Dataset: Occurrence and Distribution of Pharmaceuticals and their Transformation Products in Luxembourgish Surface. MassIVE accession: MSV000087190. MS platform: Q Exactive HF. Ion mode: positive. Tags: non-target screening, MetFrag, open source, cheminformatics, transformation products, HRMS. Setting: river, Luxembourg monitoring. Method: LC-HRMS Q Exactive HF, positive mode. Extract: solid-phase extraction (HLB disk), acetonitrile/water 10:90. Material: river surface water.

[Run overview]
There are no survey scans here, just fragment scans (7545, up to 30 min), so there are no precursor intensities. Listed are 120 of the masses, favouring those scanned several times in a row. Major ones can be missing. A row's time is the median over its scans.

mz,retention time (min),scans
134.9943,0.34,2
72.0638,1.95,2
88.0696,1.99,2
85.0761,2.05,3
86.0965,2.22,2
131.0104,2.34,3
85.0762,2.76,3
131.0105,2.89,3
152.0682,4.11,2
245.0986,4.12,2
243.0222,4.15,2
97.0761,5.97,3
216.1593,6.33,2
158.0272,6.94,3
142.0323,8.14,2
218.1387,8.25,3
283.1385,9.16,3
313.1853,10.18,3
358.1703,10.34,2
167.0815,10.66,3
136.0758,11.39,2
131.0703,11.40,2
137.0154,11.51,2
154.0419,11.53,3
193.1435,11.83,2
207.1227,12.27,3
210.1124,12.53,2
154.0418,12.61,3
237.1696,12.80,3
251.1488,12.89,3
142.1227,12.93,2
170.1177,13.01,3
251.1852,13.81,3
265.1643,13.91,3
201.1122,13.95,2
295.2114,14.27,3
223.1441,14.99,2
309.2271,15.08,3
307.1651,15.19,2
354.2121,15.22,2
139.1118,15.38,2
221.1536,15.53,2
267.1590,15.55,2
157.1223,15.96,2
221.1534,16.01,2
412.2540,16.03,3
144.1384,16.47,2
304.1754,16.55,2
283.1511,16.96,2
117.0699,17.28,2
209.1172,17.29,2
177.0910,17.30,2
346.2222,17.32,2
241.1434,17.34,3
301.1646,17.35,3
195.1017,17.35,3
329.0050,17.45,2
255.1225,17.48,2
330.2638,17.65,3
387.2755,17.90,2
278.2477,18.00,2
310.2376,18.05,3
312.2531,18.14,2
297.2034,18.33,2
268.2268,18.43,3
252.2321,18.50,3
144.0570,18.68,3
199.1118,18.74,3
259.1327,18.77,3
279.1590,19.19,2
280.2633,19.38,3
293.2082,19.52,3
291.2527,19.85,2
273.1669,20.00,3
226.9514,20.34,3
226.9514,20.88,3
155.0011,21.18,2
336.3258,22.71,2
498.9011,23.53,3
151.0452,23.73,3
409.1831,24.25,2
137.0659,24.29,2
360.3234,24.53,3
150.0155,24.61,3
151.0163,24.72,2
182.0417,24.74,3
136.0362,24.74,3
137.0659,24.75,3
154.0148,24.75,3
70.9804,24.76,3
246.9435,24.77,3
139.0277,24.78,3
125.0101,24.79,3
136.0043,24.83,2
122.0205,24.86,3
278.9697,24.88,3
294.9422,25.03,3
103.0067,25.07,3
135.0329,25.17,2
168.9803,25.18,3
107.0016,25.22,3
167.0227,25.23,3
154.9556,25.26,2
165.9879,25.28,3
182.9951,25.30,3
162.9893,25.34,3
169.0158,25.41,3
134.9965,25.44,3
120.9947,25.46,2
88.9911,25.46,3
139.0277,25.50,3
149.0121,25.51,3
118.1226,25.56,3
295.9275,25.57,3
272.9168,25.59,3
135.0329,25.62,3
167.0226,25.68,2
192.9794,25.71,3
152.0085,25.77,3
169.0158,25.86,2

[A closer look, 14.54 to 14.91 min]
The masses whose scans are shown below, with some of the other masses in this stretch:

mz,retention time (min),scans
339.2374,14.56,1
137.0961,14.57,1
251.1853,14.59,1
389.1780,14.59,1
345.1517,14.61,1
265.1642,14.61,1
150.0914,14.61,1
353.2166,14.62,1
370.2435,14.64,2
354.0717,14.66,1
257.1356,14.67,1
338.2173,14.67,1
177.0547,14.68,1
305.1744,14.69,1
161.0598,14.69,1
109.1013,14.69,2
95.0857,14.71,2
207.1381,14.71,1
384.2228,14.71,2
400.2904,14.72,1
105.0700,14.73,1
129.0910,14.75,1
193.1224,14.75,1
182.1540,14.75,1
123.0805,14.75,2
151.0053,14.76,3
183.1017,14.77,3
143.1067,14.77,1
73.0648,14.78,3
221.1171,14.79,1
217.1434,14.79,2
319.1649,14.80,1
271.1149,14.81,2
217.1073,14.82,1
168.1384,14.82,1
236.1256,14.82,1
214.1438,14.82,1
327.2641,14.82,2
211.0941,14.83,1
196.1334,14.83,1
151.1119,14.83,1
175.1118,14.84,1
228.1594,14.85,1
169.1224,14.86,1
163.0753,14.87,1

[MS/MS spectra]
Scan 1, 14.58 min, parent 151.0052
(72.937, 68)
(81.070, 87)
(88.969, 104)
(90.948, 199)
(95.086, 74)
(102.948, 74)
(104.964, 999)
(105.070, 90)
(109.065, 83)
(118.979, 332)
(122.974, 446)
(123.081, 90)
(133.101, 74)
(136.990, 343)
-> Likely inorganic or metal-containing ion.

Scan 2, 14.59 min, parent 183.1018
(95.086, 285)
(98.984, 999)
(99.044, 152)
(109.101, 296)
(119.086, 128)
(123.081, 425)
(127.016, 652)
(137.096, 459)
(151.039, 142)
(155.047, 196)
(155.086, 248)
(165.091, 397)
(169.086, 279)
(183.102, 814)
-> Ion C10H15O3+, likely [M+H]+ of C10H14O3; structure open.
Peak formulas, by exact mass: 95.086 C7H11+ | 99.044 C5H7O2+ | 109.101 C8H13+ | 119.086 C9H11+ | 123.081 C8H11O+ | 137.096 C9H13O+ | 165.091 C10H13O2+ | 169.086 C9H13O3+ | 183.102 C10H15O3+ precursor

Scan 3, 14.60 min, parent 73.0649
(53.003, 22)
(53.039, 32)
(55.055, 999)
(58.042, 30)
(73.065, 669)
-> Ion C4H9O+, likely [M+H]+ of C4H8O; structure open.
Peak formulas, by exact mass: 55.055 C4H7+ | 73.065 C4H9O+ precursor
Possible structures for C4H8O [M+H]+ (probability): 47% Butanone, CCC(C)=O | 11% 2-methylpropanal, CC(C)C=O | 42% something else

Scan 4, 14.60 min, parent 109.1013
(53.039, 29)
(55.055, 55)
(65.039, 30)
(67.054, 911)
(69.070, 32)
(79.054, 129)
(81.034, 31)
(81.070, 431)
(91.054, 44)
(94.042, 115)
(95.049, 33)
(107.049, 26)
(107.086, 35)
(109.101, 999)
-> Composition C8H13+; not identified further.
Peak formulas, by exact mass: 55.055 C4H7+ | 67.054 C5H7+ | 79.054 C6H7+ | 81.070 C6H9+ | 109.101 C8H13+ precursor

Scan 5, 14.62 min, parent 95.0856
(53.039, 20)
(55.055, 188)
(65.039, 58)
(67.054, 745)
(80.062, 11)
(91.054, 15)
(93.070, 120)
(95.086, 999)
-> Composition C7H11+; not identified further.
Peak formulas, by exact mass: 55.055 C4H7+ | 65.039 C5H5+ | 67.054 C5H7+ | 95.086 C7H11+ precursor

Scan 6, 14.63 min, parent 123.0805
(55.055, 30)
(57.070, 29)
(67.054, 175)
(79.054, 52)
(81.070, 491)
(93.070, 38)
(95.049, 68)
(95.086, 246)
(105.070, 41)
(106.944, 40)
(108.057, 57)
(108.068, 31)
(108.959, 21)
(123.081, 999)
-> Composition C8H11O+; not identified further. Likely class: Phenols.
Peak formulas, by exact mass: 55.055 C4H7+ | 57.070 C4H9+ | 67.054 C5H7+ | 79.054 C6H7+ | 81.070 C6H9+ | 93.070 C7H9+ | 95.049 C6H7O+ | 95.086 C7H11+ | 105.070 C8H9+ | 108.057 C7H8O+• | 123.081 C8H11O+ precursor

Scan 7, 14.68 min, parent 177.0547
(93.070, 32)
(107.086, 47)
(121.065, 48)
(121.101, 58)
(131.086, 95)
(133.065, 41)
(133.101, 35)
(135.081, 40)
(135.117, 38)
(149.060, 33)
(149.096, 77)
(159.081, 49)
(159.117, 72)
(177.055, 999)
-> Ion formula probably C10H9O3+.

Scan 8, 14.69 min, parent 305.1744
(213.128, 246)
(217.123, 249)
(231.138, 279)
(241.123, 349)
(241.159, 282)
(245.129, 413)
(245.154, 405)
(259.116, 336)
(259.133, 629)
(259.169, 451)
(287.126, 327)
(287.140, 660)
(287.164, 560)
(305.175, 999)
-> Composition C18H25O4+; not identified further.
Peak formulas, by exact mass: 213.128 C15H17O+ | 217.123 C14H17O2+ | 231.138 C15H19O2+ | 241.123 C16H17O2+ | 241.159 C17H21O+ | 245.154 C16H21O2+ | 259.133 C16H19O3+ | 259.169 C17H23O2+ | 287.164 C18H23O3+ | 305.175 C18H25O4+ precursor

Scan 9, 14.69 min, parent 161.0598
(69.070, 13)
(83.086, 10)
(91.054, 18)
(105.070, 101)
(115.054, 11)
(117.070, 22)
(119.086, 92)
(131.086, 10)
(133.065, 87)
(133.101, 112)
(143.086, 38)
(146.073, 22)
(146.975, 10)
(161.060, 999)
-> Composition C10H9O2+; not identified further.

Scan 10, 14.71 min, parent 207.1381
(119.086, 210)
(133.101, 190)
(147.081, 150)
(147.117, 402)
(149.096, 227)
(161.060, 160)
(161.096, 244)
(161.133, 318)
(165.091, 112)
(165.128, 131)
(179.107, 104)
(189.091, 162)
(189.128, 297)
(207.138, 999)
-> Composition C13H19O2+; not identified further.
Peak formulas, by exact mass: 119.086 C9H11+ | 133.101 C10H13+ | 147.081 C10H11O+ | 147.117 C11H15+ | 149.096 C10H13O+ | 161.096 C11H13O+ | 161.133 C12H17+ | 165.091 C10H13O2+ | 165.128 C11H17O+ | 179.107 C11H15O2+ | 189.128 C13H17O+ | 207.138 C13H19O2+ precursor

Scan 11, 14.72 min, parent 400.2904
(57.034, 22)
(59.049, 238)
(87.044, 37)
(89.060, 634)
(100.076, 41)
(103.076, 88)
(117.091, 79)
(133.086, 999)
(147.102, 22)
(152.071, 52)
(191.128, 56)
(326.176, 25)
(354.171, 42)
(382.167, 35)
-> Ion C18H42NO8+, likely [M+NH4]+ of C18H38O8; structure open.
Peak formulas, by exact mass: 59.049 C3H7O+ | 89.060 C4H9O2+ | 103.076 C5H11O2+ | 117.091 C6H13O2+ | 133.086 C6H13O3+ | 152.071 C8H10NO2+ | 191.128 C9H19O4+
Possible structures for C18H38O8 [M+NH4]+ (probability): 6% CC(CO)OCC(C)OCC(C)OCC(C)OCCOCCOCCO (in silico) | 4% CCCCOCCOCCOCCOCCOCCOCCOCCO | 3% CC(O)COC(C)COC(C)COC(C)COCCOCCOCCO (in silico) | 87% something else

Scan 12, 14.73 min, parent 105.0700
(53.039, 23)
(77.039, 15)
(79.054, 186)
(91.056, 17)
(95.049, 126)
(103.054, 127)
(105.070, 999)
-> Composition C8H9+; not identified further.

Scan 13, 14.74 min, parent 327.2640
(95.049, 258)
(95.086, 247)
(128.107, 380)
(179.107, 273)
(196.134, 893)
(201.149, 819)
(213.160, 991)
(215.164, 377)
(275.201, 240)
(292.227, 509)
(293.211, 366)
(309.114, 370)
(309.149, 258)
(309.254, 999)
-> Composition C18H35N2O3+; not identified further.
Peak formulas, by exact mass: 95.049 C6H7O+ | 95.086 C7H11+ | 128.107 C7H14NO+ | 179.107 C11H15O2+ | 196.134 C11H18NO2+ | 201.149 C11H21O3+ | 213.160 C11H21N2O2+ | 215.164 C12H23O3+ | 292.227 C18H30NO2+ | 309.254 C18H33N2O2+

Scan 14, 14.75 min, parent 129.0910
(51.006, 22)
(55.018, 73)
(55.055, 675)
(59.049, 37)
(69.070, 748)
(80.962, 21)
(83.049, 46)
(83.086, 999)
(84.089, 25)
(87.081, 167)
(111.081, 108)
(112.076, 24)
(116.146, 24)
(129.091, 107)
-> Ion C7H13O2+, likely [M+H]+ of C7H12O2; structure open.
Peak formulas, by exact mass: 55.018 C3H3O+ | 55.055 C4H7+ | 69.070 C5H9+ | 83.049 C5H7O+ | 83.086 C6H11+ | 87.081 C5H11O+ | 111.081 C7H11O+ | 129.091 C7H13O2+ precursor
Possible structures for C7H12O2 [M+H]+ (probability): 4% CCC1CCCC(=O)O1 | 4% 4-butan-2-yloxetan-2-one, CCC(C)C1CC(=O)O1 | 4% CC1CCC(=O)OC1C | 88% something else

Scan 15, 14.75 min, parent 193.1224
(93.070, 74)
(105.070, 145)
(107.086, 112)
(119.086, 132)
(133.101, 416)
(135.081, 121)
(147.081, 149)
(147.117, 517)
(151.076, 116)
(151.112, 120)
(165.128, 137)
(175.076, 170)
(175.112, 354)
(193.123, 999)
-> Composition C12H17O2+; not identified further.
Peak formulas, by exact mass: 93.070 C7H9+ | 105.070 C8H9+ | 107.086 C8H11+ | 119.086 C9H11+ | 133.101 C10H13+ | 135.081 C9H11O+ | 147.081 C10H11O+ | 147.117 C11H15+ | 151.076 C9H11O2+ | 151.112 C10H15O+ | 165.128 C11H17O+ | 175.112 C12H15O+ | 193.123 C12H17O2+ precursor

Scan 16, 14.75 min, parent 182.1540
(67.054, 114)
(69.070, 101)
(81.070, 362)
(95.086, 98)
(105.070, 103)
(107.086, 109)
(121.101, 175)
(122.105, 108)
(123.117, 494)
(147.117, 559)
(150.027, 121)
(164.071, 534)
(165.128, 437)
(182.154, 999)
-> Composition C11H20NO+; not identified further.
Peak formulas, by exact mass: 67.054 C5H7+ | 69.070 C5H9+ | 81.070 C6H9+ | 95.086 C7H11+ | 105.070 C8H9+ | 107.086 C8H11+ | 121.101 C9H13+ | 123.117 C9H15+ | 147.117 C11H15+ | 165.128 C11H17O+ | 182.154 C11H20NO+ precursor

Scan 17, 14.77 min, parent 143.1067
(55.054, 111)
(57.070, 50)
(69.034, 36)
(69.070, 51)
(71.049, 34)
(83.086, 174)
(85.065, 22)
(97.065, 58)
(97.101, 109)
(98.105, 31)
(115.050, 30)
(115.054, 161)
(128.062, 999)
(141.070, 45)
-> Ion C8H15O2+, likely [M+H]+ of C8H14O2; structure open.

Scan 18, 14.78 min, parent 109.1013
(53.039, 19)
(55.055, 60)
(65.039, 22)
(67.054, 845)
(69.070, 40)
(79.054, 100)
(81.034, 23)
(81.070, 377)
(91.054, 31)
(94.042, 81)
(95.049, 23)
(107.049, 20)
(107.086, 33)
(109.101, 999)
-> Composition C8H13+; not identified further.
Peak formulas, by exact mass: 55.055 C4H7+ | 67.054 C5H7+ | 69.070 C5H9+ | 79.054 C6H7+ | 81.070 C6H9+ | 109.101 C8H13+ precursor

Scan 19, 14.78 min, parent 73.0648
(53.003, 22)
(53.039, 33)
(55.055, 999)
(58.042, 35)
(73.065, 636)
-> Ion C4H9O+, likely [M+H]+ of C4H8O; structure open.
Peak formulas, by exact mass: 55.055 C4H7+ | 73.065 C4H9O+ precursor
Possible structures for C4H8O [M+H]+ (probability): 47% Butanone, CCC(C)=O | 11% 2-methylpropanal, CC(C)C=O | 42% something else

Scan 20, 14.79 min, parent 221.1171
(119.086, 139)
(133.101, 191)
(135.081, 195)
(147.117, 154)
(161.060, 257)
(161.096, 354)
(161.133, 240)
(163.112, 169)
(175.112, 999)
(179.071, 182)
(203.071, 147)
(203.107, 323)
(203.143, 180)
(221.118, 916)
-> Composition C13H17O3+; not identified further.
Peak formulas, by exact mass: 119.086 C9H11+ | 133.101 C10H13+ | 135.081 C9H11O+ | 147.117 C11H15+ | 161.060 C10H9O2+ | 161.096 C11H13O+ | 163.112 C11H15O+ | 175.112 C12H15O+ | 179.071 C10H11O3+ | 203.107 C13H15O2+ | 221.118 C13H17O3+ precursor

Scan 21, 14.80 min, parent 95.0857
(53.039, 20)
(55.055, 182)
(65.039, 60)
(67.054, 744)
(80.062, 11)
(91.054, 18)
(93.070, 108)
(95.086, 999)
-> Composition C7H11+; not identified further.
Peak formulas, by exact mass: 55.055 C4H7+ | 65.039 C5H5+ | 67.054 C5H7+ | 95.086 C7H11+ precursor

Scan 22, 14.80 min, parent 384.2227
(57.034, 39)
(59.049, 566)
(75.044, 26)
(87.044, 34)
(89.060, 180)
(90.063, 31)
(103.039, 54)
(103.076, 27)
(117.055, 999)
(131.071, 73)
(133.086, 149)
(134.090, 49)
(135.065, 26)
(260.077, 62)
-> Ion formula probably C16H34NO9+.
Peak formulas, by exact mass: 59.049 C3H7O+ | 89.060 C4H9O2+ | 103.039 C4H7O3+ | 117.055 C5H9O3+ | 131.071 C6H11O3+ | 133.086 C6H13O3+

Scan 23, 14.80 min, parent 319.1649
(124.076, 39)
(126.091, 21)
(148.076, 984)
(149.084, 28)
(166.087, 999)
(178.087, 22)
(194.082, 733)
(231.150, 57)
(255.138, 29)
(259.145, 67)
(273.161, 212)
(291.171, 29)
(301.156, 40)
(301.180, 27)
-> Ion C17H23N2O4+, likely [M+H]+ of C17H22N2O4; structure open.
Peak formulas, by exact mass: 148.076 C9H10NO+ | 166.087 C9H12NO2+ | 194.082 C10H12NO3+ | 231.150 C14H19N2O+ | 259.145 C15H19N2O2+ | 273.161 C16H21N2O2+

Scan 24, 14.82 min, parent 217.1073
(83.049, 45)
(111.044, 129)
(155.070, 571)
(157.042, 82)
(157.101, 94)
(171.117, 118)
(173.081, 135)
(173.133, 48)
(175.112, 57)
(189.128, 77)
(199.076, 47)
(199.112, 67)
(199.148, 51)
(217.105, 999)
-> Ranked ion formulas (unconfirmed): C10H17O5+, score 0.53. Top candidate: [M+H]+ of C10H16O5. Assuming C10H17O5+: assigned ions: 173.081 C8H13O4+, 155.070 C8H11O3+, 111.044 C6H7O2+, 83.049 C5H7O+. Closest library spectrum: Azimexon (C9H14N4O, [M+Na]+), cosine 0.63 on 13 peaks; too weak to name it.

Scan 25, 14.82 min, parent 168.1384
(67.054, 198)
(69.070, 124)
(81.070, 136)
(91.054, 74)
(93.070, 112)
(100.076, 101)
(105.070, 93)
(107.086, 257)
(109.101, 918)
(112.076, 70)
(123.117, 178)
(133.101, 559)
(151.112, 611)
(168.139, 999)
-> Level 3: related to the [M+H-H2O]+ ion of 3-hydroxy-4-decenoic acid, CCCCCC=CC(O)CC(=O)O, with +HN -O (-0.9840 Da). Ion formula C10H18NO+. Probably O replaced by NH (such as acid to amide); the site is not known.
Peak formulas, by exact mass: 67.054 C5H7+ | 69.070 C5H9+ | 81.070 C6H9+ | 91.054 C7H7+ | 93.070 C7H9+ | 100.076 C5H10NO+ | 105.070 C8H9+ | 107.086 C8H11+ | 109.101 C8H13+ | 112.076 C6H10NO+ | 123.117 C9H15+ | 133.101 C10H13+ | 151.112 C10H15O+ | 168.139 C10H18NO+ precursor

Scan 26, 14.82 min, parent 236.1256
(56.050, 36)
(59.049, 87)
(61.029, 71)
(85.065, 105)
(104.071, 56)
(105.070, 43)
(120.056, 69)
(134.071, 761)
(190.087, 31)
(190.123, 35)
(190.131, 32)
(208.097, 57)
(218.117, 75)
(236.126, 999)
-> Composition C11H19NNaO3+; not identified further. Another ion of the same compound would help confirm this.

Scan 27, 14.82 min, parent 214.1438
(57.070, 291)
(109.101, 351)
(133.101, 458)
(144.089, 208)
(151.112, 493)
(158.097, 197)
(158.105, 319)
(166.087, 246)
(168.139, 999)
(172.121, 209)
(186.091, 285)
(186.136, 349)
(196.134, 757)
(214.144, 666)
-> Composition C11H20NO3+; not identified further.
Peak formulas, by exact mass: 57.070 C4H9+ | 109.101 C8H13+ | 133.101 C10H13+ | 151.112 C10H15O+ | 166.087 C9H12NO2+ | 168.139 C10H18NO+ | 196.134 C11H18NO2+ | 214.144 C11H20NO3+ precursor

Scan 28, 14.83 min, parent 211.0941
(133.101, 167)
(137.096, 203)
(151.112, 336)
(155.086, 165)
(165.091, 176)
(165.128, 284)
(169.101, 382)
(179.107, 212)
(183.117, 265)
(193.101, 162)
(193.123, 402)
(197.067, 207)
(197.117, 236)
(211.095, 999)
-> Ion formula probably C9H16NaO4+.

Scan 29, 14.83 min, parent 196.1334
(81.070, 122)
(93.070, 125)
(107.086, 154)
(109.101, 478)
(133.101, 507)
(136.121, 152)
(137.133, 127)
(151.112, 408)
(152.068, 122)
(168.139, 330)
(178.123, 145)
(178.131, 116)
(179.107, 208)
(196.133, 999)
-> Composition C11H18NO2+; not identified further.
Peak formulas, by exact mass: 81.070 C6H9+ | 93.070 C7H9+ | 107.086 C8H11+ | 109.101 C8H13+ | 133.101 C10H13+ | 137.133 C10H17+ | 151.112 C10H15O+ | 168.139 C10H18NO+ | 178.123 C11H16NO+ | 179.107 C11H15O2+ | 196.133 C11H18NO2+ precursor

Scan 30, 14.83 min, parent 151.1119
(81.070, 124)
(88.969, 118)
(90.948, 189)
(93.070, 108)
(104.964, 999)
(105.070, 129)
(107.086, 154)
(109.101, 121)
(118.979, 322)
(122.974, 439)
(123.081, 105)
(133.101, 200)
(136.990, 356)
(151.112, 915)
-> Ion formula probably C10H15O+. Some main peaks are unassigned, so the spectrum may be mixed.

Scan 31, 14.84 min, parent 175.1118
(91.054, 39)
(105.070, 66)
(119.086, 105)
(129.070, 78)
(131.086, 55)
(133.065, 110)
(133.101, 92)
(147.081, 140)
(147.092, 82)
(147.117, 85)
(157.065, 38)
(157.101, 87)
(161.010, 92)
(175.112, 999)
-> Composition C12H15O+; not identified further.
Peak formulas, by exact mass: 91.054 C7H7+ | 105.070 C8H9+ | 119.086 C9H11+ | 129.070 C10H9+ | 131.086 C10H11+ | 133.065 C9H9O+ | 133.101 C10H13+ | 147.081 C10H11O+ | 147.117 C11H15+ | 157.101 C12H13+ | 175.112 C12H15O+ precursor

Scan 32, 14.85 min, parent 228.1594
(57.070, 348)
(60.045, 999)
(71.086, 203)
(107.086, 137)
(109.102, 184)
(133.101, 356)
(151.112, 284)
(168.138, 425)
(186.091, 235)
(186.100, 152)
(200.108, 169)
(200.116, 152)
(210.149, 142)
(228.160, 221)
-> Composition C12H22NO3+; not identified further.
Peak formulas, by exact mass: 57.070 C4H9+ | 60.045 C2H6NO+ | 71.086 C5H11+ | 107.086 C8H11+ | 109.102 C8H13+ | 133.101 C10H13+ | 151.112 C10H15O+ | 168.138 C10H18NO+ | 210.149 C12H20NO2+ | 228.160 C12H22NO3+ precursor

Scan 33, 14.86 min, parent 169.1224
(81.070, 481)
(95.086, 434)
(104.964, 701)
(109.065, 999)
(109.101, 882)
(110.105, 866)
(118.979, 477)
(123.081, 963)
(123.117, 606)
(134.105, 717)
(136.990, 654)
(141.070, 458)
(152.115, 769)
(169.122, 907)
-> Ion C10H17O2+, likely [M+H]+ of C10H16O2; structure open. A better scan would help confirm this.
Peak formulas, by exact mass: 81.070 C6H9+ | 95.086 C7H11+ | 109.065 C7H9O+ | 109.101 C8H13+ | 123.081 C8H11O+ | 123.117 C9H15+ | 169.122 C10H17O2+ precursor
Possible structures for C10H16O2 [M+H]+ (probability): 4% Jasmine lactone, CCC=CCC1CCCC(=O)O1 | 3% 4,5-dimethyloct-4-ene-2,7-dione, CC(=O)CC(C)=C(C)CC(C)=O | 3% dec-7-ene-2,4-dione, CCC=CCCC(=O)CC(C)=O | 90% something else

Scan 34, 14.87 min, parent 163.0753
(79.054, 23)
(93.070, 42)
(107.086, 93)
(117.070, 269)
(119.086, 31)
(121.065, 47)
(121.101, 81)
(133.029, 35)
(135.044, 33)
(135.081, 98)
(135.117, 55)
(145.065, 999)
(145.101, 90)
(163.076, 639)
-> Composition C10H11O2+; not identified further.
Peak formulas, by exact mass: 93.070 C7H9+ | 107.086 C8H11+ | 117.070 C9H9+ | 121.065 C8H9O+ | 135.081 C9H11O+ | 145.065 C10H9O+ | 163.076 C10H11O2+ precursor

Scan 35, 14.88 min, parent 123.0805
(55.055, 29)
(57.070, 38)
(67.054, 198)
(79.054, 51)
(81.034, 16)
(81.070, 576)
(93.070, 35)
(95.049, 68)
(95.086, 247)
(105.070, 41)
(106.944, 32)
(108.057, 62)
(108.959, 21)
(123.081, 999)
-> Composition C8H11O+; not identified further. Likely class: Phenols.
Peak formulas, by exact mass: 55.055 C4H7+ | 57.070 C4H9+ | 67.054 C5H7+ | 79.054 C6H7+ | 81.070 C6H9+ | 93.070 C7H9+ | 95.049 C6H7O+ | 95.086 C7H11+ | 105.070 C8H9+ | 108.057 C7H8O+• | 123.081 C8H11O+ precursor

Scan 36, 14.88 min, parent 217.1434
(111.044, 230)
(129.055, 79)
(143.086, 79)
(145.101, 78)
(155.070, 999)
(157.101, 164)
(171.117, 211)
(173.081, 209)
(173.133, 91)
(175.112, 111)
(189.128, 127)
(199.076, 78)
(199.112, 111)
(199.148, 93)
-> Ion C11H21O4+, likely [M+H]+ of C11H20O4; structure open.
Peak formulas, by exact mass: 111.044 C6H7O2+ | 129.055 C6H9O3+ | 145.101 C11H13+ | 155.070 C8H11O3+ | 173.081 C8H13O4+

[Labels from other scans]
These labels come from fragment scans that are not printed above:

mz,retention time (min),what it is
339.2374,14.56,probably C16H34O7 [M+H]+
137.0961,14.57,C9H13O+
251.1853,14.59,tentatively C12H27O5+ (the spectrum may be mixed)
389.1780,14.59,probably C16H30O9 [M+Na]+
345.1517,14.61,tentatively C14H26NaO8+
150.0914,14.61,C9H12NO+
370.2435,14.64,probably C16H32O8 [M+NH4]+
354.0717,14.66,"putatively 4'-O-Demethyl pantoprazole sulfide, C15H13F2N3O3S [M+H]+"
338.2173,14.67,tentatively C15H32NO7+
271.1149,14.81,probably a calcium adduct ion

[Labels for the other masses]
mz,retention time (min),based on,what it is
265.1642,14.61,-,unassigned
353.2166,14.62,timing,probably [M+H]+ of the molecule that gives 370.2435 (C16H32O8)
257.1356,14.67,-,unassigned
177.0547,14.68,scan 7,tentatively C10H9O3+
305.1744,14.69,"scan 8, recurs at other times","C18H25O4+ (perhaps background, or a peak's tail)"
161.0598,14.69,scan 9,probably C10H9O2+
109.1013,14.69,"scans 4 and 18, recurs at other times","C8H13+ (perhaps background, or a peak's tail)"
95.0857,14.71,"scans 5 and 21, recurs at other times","C7H11+ (perhaps background, or a peak's tail)"
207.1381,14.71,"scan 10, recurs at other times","C13H19O2+ (perhaps background, or a peak's tail)"
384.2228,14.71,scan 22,tentatively C16H34NO9+
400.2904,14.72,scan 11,probably C18H38O8 [M+NH4]+
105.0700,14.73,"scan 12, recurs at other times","probably C8H9+ (perhaps background, or a peak's tail)"
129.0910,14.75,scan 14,probably C7H12O2 [M+H]+
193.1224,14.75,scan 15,C12H17O2+
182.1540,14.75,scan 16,C11H20NO+
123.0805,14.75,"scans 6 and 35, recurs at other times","C8H11O+ (perhaps background, or a peak's tail)"
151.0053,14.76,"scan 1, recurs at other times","probably an inorganic or metal-containing ion (perhaps background, or a peak's tail)"
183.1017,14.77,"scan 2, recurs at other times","probably C10H14O3 [M+H]+ (perhaps background, or a peak's tail)"
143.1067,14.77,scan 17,probably C8H14O2 [M+H]+
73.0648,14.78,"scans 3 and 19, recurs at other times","probably C4H8O [M+H]+ (perhaps background, or a peak's tail)"
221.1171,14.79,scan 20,C13H17O3+
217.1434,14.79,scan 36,probably C11H20O4 [M+H]+
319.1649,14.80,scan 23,probably C17H22N2O4 [M+H]+
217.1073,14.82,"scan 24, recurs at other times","unassigned (perhaps background, or a peak's tail)"
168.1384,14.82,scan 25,C10H18NO+
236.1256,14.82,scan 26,probably C11H19NNaO3+
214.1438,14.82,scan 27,C11H20NO3+
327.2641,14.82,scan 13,C18H35N2O3+
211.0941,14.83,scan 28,tentatively C9H16NaO4+
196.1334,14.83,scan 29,C11H18NO2+
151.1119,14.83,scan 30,tentatively C10H15O+ (the spectrum may be mixed)
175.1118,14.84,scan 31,C12H15O+
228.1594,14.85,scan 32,C12H22NO3+
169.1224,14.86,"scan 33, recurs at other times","probably C10H16O2 [M+H]+ (perhaps background, or a peak's tail)"
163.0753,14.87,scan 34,C10H11O2+

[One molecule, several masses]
- At 14.64 min, 2 masses probably come from one molecule, C16H32O8: 370.2435 [M+NH4]+ and 353.2166 [M+H]+.